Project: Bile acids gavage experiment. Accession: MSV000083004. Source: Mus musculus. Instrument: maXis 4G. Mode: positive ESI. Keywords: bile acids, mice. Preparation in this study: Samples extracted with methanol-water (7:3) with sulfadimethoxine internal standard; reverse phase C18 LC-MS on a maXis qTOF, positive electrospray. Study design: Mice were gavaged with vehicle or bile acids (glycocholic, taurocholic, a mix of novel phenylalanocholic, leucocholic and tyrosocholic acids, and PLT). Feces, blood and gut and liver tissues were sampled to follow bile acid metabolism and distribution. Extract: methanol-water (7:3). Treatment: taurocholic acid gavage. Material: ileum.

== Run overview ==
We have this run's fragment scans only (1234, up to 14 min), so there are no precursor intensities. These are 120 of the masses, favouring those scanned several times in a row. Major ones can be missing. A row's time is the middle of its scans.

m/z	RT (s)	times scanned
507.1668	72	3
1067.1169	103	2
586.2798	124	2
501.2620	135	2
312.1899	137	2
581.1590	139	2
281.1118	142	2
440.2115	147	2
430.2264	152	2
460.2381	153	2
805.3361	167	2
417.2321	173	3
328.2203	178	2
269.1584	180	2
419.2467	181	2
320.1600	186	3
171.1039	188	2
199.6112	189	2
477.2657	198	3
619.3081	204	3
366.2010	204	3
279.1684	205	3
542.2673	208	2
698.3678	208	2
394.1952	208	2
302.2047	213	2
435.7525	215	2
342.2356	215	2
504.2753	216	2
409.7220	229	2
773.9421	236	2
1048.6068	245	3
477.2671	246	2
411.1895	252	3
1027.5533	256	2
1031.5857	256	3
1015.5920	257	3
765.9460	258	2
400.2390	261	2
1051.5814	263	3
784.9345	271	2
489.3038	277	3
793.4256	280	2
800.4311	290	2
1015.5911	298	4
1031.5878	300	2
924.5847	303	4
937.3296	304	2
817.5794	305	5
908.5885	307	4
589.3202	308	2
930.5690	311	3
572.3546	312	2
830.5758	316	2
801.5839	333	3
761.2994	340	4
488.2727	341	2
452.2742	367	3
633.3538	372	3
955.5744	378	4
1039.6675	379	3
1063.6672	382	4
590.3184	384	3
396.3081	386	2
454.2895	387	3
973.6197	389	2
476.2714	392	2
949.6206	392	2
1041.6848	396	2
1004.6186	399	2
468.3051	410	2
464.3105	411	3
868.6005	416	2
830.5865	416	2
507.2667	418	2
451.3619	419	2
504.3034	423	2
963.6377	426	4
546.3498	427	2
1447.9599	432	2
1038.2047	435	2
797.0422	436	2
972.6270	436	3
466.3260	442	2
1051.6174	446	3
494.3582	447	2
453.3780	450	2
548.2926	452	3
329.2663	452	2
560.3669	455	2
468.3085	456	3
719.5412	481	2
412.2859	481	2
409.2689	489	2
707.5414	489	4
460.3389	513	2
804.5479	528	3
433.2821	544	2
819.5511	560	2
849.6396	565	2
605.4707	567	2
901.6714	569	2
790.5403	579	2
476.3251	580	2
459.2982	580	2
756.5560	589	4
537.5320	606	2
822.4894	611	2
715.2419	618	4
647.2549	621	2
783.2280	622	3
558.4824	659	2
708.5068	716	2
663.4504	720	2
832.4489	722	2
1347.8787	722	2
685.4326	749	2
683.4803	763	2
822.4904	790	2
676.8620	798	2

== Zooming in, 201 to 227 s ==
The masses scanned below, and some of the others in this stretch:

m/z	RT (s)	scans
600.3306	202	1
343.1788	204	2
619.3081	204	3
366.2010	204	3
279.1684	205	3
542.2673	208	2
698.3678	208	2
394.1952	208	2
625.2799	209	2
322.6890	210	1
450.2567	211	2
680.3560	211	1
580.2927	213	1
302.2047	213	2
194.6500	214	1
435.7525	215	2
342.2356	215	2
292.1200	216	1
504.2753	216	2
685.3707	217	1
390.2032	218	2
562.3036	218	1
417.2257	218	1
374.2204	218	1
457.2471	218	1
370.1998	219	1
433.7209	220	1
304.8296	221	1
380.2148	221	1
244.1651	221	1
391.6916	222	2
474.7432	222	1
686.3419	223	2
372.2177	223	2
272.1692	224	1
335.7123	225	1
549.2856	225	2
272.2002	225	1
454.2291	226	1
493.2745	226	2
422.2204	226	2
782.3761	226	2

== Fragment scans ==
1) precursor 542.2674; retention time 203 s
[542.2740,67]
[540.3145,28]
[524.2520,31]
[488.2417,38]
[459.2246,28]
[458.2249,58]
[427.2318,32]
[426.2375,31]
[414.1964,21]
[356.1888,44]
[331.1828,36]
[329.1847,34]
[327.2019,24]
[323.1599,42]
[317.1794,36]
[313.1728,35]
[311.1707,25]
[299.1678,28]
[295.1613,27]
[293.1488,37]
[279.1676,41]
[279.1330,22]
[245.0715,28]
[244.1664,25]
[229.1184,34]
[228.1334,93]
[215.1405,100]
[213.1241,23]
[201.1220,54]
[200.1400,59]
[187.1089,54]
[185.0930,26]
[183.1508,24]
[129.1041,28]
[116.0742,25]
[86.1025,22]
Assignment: C25H40N3O10+; most likely C25H39N3O10 as [M+H]+. No structure assigned. A better scan would help confirm this.
Annotated peaks:
  m/z 183.1508 C10H19N2O+
  m/z 185.0930 C8H13N2O3+
  m/z 187.1089 C8H15N2O3+
  m/z 200.1400 C9H18N3O2+
  m/z 213.1241 C10H17N2O3+
  m/z 215.1405 C10H19N2O3+
  m/z 229.1184 C10H17N2O4+
  m/z 244.1664 C11H22N3O3+
  m/z 245.0715 C16H9N2O+
  m/z 299.1678 C22H21N+•
  m/z 311.1707 C13H27O8+
  m/z 317.1794 C22H23NO+•
  m/z 327.2019 C14H31O8+
  m/z 329.1847 C16H27NO6+•
  m/z 331.1828 C22H23N2O+
  m/z 426.2375 C21H34N2O7+•
  m/z 427.2318 C17H35N2O10+
  m/z 459.2246 C22H35O10+ (loss of C3H5N3)
  m/z 488.2417 C25H34N3O7+ (loss of 3 H2O)
  m/z 542.2740 C25H40N3O10+ precursor
Candidates for C25H39N3O10 [M+H]+, with the chance of each:
  CC(C)CC(NC(=O)C(NCC(=O)C(O)C(O)C(O)CO)C(C)O)C(=O)NC(Cc1ccccc1)C(=O)O (in silico), p=0.15
  something else, p=0.85

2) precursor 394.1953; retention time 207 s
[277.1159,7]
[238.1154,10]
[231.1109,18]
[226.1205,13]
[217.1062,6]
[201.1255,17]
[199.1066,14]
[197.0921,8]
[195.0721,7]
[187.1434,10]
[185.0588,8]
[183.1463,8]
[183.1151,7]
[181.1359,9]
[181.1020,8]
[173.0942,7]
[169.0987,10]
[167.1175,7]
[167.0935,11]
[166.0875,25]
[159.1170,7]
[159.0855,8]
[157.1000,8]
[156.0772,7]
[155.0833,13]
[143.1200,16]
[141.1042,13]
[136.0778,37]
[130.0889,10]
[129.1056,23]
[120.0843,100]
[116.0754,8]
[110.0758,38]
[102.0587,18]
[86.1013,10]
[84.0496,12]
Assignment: Best ion formula, uncertain: C19H28N3O6+. Some main peaks are unassigned, so the spectrum may be mixed.

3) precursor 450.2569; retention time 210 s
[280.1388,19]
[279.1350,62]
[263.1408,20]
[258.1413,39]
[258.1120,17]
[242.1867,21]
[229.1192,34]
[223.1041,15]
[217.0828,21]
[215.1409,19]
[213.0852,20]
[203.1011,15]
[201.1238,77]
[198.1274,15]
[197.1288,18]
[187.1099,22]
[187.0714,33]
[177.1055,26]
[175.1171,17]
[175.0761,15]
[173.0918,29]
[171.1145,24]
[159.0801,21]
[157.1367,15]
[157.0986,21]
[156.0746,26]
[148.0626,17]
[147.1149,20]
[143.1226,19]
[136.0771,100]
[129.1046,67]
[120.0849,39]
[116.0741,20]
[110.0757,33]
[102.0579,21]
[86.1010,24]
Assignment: Best ion formula, uncertain: C21H41NO7P+. This spectrum alone may not be enough to confirm it.

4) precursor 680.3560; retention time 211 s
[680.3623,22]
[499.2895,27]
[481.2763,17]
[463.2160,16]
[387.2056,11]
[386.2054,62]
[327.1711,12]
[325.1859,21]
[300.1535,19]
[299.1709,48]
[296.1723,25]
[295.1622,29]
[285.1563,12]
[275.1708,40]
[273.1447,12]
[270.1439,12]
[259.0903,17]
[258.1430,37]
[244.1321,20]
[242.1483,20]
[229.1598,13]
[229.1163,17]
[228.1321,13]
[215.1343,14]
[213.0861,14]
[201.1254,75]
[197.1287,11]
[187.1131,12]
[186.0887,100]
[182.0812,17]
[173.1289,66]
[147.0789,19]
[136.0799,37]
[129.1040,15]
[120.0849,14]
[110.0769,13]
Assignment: Best ion formula, uncertain: C31H50N7O10+. This ion alone may not settle the call.
Annotated peaks:
  m/z 147.0789 C8H9N3+•
  m/z 173.1289 C8H17N2O2+
  m/z 182.0812 C9H12NO3+
  m/z 186.0887 C7H12N3O3+
  m/z 187.1131 C13H15O+
  m/z 197.1287 C10H17N2O2+
  m/z 213.0861 C7H11N5O3+•
  m/z 228.1321 C5H18N5O5+
  m/z 229.1598 C16H21O+
  m/z 244.1321 C11H14N7+
  m/z 259.0903 C5H15N4O8+
  m/z 273.1447 C12H21N2O5+
  m/z 295.1622 C10H23N4O6+
  m/z 299.1709 C12H27O8+
  m/z 300.1535 C8H22N5O7+
  m/z 325.1859 C14H29O8+
  m/z 327.1711 C19H23N2O3+
  m/z 386.2054 C16H28N5O6+
  m/z 463.2160 C17H31N6O9+
  m/z 481.2763 C21H41N2O10+
  m/z 499.2895 C22H39N6O7+
  m/z 680.3623 C31H50N7O10+ precursor

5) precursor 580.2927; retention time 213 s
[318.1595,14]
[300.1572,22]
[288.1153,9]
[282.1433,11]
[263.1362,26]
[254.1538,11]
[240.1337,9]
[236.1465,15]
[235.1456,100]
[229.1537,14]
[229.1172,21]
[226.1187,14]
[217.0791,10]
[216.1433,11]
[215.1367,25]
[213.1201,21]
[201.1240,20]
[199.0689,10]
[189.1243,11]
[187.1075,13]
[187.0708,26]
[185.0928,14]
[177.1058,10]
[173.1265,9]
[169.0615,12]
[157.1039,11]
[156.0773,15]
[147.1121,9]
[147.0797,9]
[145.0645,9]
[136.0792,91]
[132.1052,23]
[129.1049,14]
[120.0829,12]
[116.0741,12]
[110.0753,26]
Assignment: By mass alone: 169.0615 C7H9N2O3+, 156.0773 C6H10N3O2+. No formula scored well. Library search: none.

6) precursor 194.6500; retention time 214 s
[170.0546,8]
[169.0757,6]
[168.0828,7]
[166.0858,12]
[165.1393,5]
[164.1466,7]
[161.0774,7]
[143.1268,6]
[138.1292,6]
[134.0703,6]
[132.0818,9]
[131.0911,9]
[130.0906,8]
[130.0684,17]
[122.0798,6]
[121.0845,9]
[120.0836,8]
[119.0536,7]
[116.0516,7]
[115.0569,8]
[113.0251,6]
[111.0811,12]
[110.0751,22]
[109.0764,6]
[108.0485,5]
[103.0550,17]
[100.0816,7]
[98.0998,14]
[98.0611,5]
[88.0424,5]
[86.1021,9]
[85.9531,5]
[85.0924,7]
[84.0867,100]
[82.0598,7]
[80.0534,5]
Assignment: No formula scored well. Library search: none.

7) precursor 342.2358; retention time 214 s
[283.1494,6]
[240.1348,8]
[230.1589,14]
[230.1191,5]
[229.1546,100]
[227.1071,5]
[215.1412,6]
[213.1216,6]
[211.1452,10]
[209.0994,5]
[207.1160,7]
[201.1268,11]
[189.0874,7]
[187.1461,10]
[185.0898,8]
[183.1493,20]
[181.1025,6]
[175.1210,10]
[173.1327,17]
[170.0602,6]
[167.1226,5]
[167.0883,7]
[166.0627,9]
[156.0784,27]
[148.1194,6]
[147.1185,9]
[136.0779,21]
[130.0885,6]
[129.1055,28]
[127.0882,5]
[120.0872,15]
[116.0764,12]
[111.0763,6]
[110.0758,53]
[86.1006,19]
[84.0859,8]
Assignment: Best ion formula, uncertain: C17H32N3O4+.
Annotated peaks:
  m/z 170.0602 C11H8NO+
  m/z 173.1327 C13H17+
  m/z 181.1025 C14H13+
  m/z 183.1493 C10H19N2O+
  m/z 189.0874 C7H13N2O4+
  m/z 211.1452 C11H19N2O2+
  m/z 229.1546 C11H21N2O3+
  m/z 240.1348 C11H18N3O3+
Candidates for C17H31N3O4 [M+H]+, with the chance of each:
  diprotin A, CCC(C)C(N)C(=O)N1CCCC1C(=O)NC(C(=O)O)C(C)CC, p=0.24
  CC(C)CC(N)C(=O)N1CCC(C(=O)NC(C(=O)O)C(C)C)CC1, p=0.05
  Leu-Pro-Ile, CCC(C)C(NC(=O)C1CCCN1C(=O)C(N)CC(C)C)C(=O)O, p=0.04
  something else, p=0.67

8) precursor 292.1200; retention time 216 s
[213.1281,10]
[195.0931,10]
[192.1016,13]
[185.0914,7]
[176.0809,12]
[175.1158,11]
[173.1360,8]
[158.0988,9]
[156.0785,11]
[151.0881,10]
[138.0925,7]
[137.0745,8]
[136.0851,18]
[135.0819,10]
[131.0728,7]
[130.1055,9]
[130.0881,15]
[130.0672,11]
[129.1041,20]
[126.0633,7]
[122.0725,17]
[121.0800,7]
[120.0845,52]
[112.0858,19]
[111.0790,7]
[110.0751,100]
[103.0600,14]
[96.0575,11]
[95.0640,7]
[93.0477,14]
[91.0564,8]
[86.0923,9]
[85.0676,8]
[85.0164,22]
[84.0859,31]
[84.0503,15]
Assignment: By mass alone: 138.0925 C8H12NO+. No formula scored well. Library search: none.

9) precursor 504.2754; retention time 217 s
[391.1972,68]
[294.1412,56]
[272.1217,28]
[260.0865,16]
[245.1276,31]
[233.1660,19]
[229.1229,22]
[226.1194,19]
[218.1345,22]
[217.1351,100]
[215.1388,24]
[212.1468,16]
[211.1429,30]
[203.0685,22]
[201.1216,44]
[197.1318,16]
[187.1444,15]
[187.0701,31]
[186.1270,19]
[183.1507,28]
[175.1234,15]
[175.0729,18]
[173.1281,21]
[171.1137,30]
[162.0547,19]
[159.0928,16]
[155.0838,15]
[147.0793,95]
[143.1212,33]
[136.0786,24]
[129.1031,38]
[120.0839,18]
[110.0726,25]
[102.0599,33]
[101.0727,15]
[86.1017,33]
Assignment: By mass alone: 171.1137 C8H15N2O2+, 159.0928 C10H11N2+, 129.1031 C6H13N2O+. No formula scored well. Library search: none.

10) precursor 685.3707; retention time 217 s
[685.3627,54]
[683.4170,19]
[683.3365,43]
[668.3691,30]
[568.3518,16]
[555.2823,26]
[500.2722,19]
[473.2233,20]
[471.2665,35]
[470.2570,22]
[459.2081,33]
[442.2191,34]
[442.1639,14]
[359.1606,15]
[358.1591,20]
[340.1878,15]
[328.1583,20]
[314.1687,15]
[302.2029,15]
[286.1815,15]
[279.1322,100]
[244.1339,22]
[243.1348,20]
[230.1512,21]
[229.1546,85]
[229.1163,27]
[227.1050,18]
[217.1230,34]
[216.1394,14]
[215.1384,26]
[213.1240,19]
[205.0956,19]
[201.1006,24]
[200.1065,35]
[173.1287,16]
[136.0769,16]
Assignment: By mass alone: 136.0769 C8H10NO+. No formula scored well. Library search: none.

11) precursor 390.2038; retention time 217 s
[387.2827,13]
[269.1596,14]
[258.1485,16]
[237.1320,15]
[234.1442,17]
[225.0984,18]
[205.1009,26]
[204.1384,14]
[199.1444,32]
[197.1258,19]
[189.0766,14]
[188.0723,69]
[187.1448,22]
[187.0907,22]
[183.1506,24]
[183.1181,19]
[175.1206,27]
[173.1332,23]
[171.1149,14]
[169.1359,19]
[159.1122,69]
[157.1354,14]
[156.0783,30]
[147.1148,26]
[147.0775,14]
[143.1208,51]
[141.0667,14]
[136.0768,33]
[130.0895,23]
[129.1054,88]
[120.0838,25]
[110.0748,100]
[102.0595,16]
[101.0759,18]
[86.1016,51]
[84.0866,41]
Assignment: By mass alone: 173.1332 C13H17+, 141.0667 C6H9N2O2+, 136.0768 C8H10NO+. No formula scored well. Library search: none.

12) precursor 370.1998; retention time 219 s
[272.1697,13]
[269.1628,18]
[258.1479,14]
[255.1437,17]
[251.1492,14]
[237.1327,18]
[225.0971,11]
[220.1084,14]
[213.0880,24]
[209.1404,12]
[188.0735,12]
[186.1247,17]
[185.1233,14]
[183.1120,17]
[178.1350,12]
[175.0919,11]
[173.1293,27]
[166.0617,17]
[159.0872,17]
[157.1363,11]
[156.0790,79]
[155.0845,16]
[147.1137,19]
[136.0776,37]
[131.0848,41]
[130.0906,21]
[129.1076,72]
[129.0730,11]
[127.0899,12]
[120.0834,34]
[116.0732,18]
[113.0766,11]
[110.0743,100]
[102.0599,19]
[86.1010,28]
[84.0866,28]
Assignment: By mass alone: 173.1293 C8H17N2O2+, 147.1137 C6H15N2O2+. No formula scored well. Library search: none.

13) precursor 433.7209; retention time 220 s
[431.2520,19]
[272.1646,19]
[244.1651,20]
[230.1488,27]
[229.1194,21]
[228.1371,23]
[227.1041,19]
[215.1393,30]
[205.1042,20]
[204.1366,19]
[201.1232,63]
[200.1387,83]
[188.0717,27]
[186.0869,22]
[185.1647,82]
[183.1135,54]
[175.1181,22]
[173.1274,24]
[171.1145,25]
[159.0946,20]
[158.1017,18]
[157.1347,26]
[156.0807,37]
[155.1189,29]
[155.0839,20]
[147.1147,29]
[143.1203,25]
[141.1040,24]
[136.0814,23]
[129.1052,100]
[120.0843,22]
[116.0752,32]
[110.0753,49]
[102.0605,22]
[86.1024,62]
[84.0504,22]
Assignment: By mass alone: 157.1347 C8H17N2O+, 156.0807 C11H10N+, 155.1189 C8H15N2O+. No formula scored well. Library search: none.

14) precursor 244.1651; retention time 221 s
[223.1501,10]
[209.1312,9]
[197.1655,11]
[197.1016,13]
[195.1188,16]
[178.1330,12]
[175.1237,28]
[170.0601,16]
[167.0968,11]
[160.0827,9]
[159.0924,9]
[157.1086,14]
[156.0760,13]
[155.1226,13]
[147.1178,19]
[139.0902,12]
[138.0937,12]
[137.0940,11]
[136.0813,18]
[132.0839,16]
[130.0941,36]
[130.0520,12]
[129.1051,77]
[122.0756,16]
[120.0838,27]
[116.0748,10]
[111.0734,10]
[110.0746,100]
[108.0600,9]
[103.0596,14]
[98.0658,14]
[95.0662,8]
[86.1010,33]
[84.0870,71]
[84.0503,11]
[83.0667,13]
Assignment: No formula scored well. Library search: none.

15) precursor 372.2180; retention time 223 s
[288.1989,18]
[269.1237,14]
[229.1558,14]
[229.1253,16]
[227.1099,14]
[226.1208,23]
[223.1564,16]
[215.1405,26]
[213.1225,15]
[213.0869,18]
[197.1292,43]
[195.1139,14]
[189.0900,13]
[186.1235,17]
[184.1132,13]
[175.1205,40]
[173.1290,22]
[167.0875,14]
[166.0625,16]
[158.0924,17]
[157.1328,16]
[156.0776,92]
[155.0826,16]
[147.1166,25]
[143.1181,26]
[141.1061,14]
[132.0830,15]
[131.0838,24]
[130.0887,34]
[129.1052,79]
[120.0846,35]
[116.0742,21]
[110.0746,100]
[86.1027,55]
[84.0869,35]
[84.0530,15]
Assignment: By mass alone: 173.1290 C8H17N2O2+, 158.0924 C6H12N3O2+, 156.0776 C6H10N3O2+. No formula scored well. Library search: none.

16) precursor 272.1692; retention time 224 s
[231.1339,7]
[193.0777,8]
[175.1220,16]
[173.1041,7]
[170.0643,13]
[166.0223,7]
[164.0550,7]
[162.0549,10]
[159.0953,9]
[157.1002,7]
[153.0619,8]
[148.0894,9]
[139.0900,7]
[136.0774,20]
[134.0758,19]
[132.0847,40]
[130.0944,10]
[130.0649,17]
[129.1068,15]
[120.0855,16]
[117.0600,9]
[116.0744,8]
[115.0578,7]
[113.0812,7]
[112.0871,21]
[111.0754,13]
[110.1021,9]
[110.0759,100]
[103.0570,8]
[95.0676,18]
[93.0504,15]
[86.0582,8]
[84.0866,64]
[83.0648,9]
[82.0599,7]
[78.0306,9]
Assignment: No formula scored well. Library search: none.

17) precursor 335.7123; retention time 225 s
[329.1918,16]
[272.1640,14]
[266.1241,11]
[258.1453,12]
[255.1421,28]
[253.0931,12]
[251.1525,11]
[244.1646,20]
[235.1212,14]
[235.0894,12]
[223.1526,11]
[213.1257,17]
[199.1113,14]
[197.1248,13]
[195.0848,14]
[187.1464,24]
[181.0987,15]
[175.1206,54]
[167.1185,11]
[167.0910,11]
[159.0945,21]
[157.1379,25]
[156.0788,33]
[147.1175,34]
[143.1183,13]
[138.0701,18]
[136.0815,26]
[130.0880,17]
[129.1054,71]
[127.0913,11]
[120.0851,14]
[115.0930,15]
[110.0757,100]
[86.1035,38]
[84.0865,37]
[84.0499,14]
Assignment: No formula scored well. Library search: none.

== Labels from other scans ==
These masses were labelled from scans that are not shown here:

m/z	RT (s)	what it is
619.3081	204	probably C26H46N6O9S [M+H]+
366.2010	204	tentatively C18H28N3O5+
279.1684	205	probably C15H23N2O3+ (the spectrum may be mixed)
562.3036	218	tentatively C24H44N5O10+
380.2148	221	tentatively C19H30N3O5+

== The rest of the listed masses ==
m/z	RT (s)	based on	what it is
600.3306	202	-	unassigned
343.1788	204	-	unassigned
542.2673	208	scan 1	probably C25H39N3O10 [M+H]+
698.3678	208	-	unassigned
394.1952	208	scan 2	tentatively C19H28N3O6+ (the spectrum may be mixed)
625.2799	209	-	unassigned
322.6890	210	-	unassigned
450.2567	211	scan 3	tentatively C21H41NO7P+
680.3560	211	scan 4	tentatively C31H50N7O10+
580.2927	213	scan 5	unassigned
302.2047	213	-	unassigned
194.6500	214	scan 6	unassigned
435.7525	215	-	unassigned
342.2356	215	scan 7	tentatively C17H32N3O4+
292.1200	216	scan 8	unassigned
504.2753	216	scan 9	unassigned
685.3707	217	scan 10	unassigned
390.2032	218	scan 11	unassigned
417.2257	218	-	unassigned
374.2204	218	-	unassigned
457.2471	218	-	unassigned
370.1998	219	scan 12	unassigned
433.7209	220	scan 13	unassigned
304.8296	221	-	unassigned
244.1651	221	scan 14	unassigned
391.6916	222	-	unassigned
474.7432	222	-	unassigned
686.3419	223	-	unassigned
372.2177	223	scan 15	unassigned
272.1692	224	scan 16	unassigned
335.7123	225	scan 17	unassigned
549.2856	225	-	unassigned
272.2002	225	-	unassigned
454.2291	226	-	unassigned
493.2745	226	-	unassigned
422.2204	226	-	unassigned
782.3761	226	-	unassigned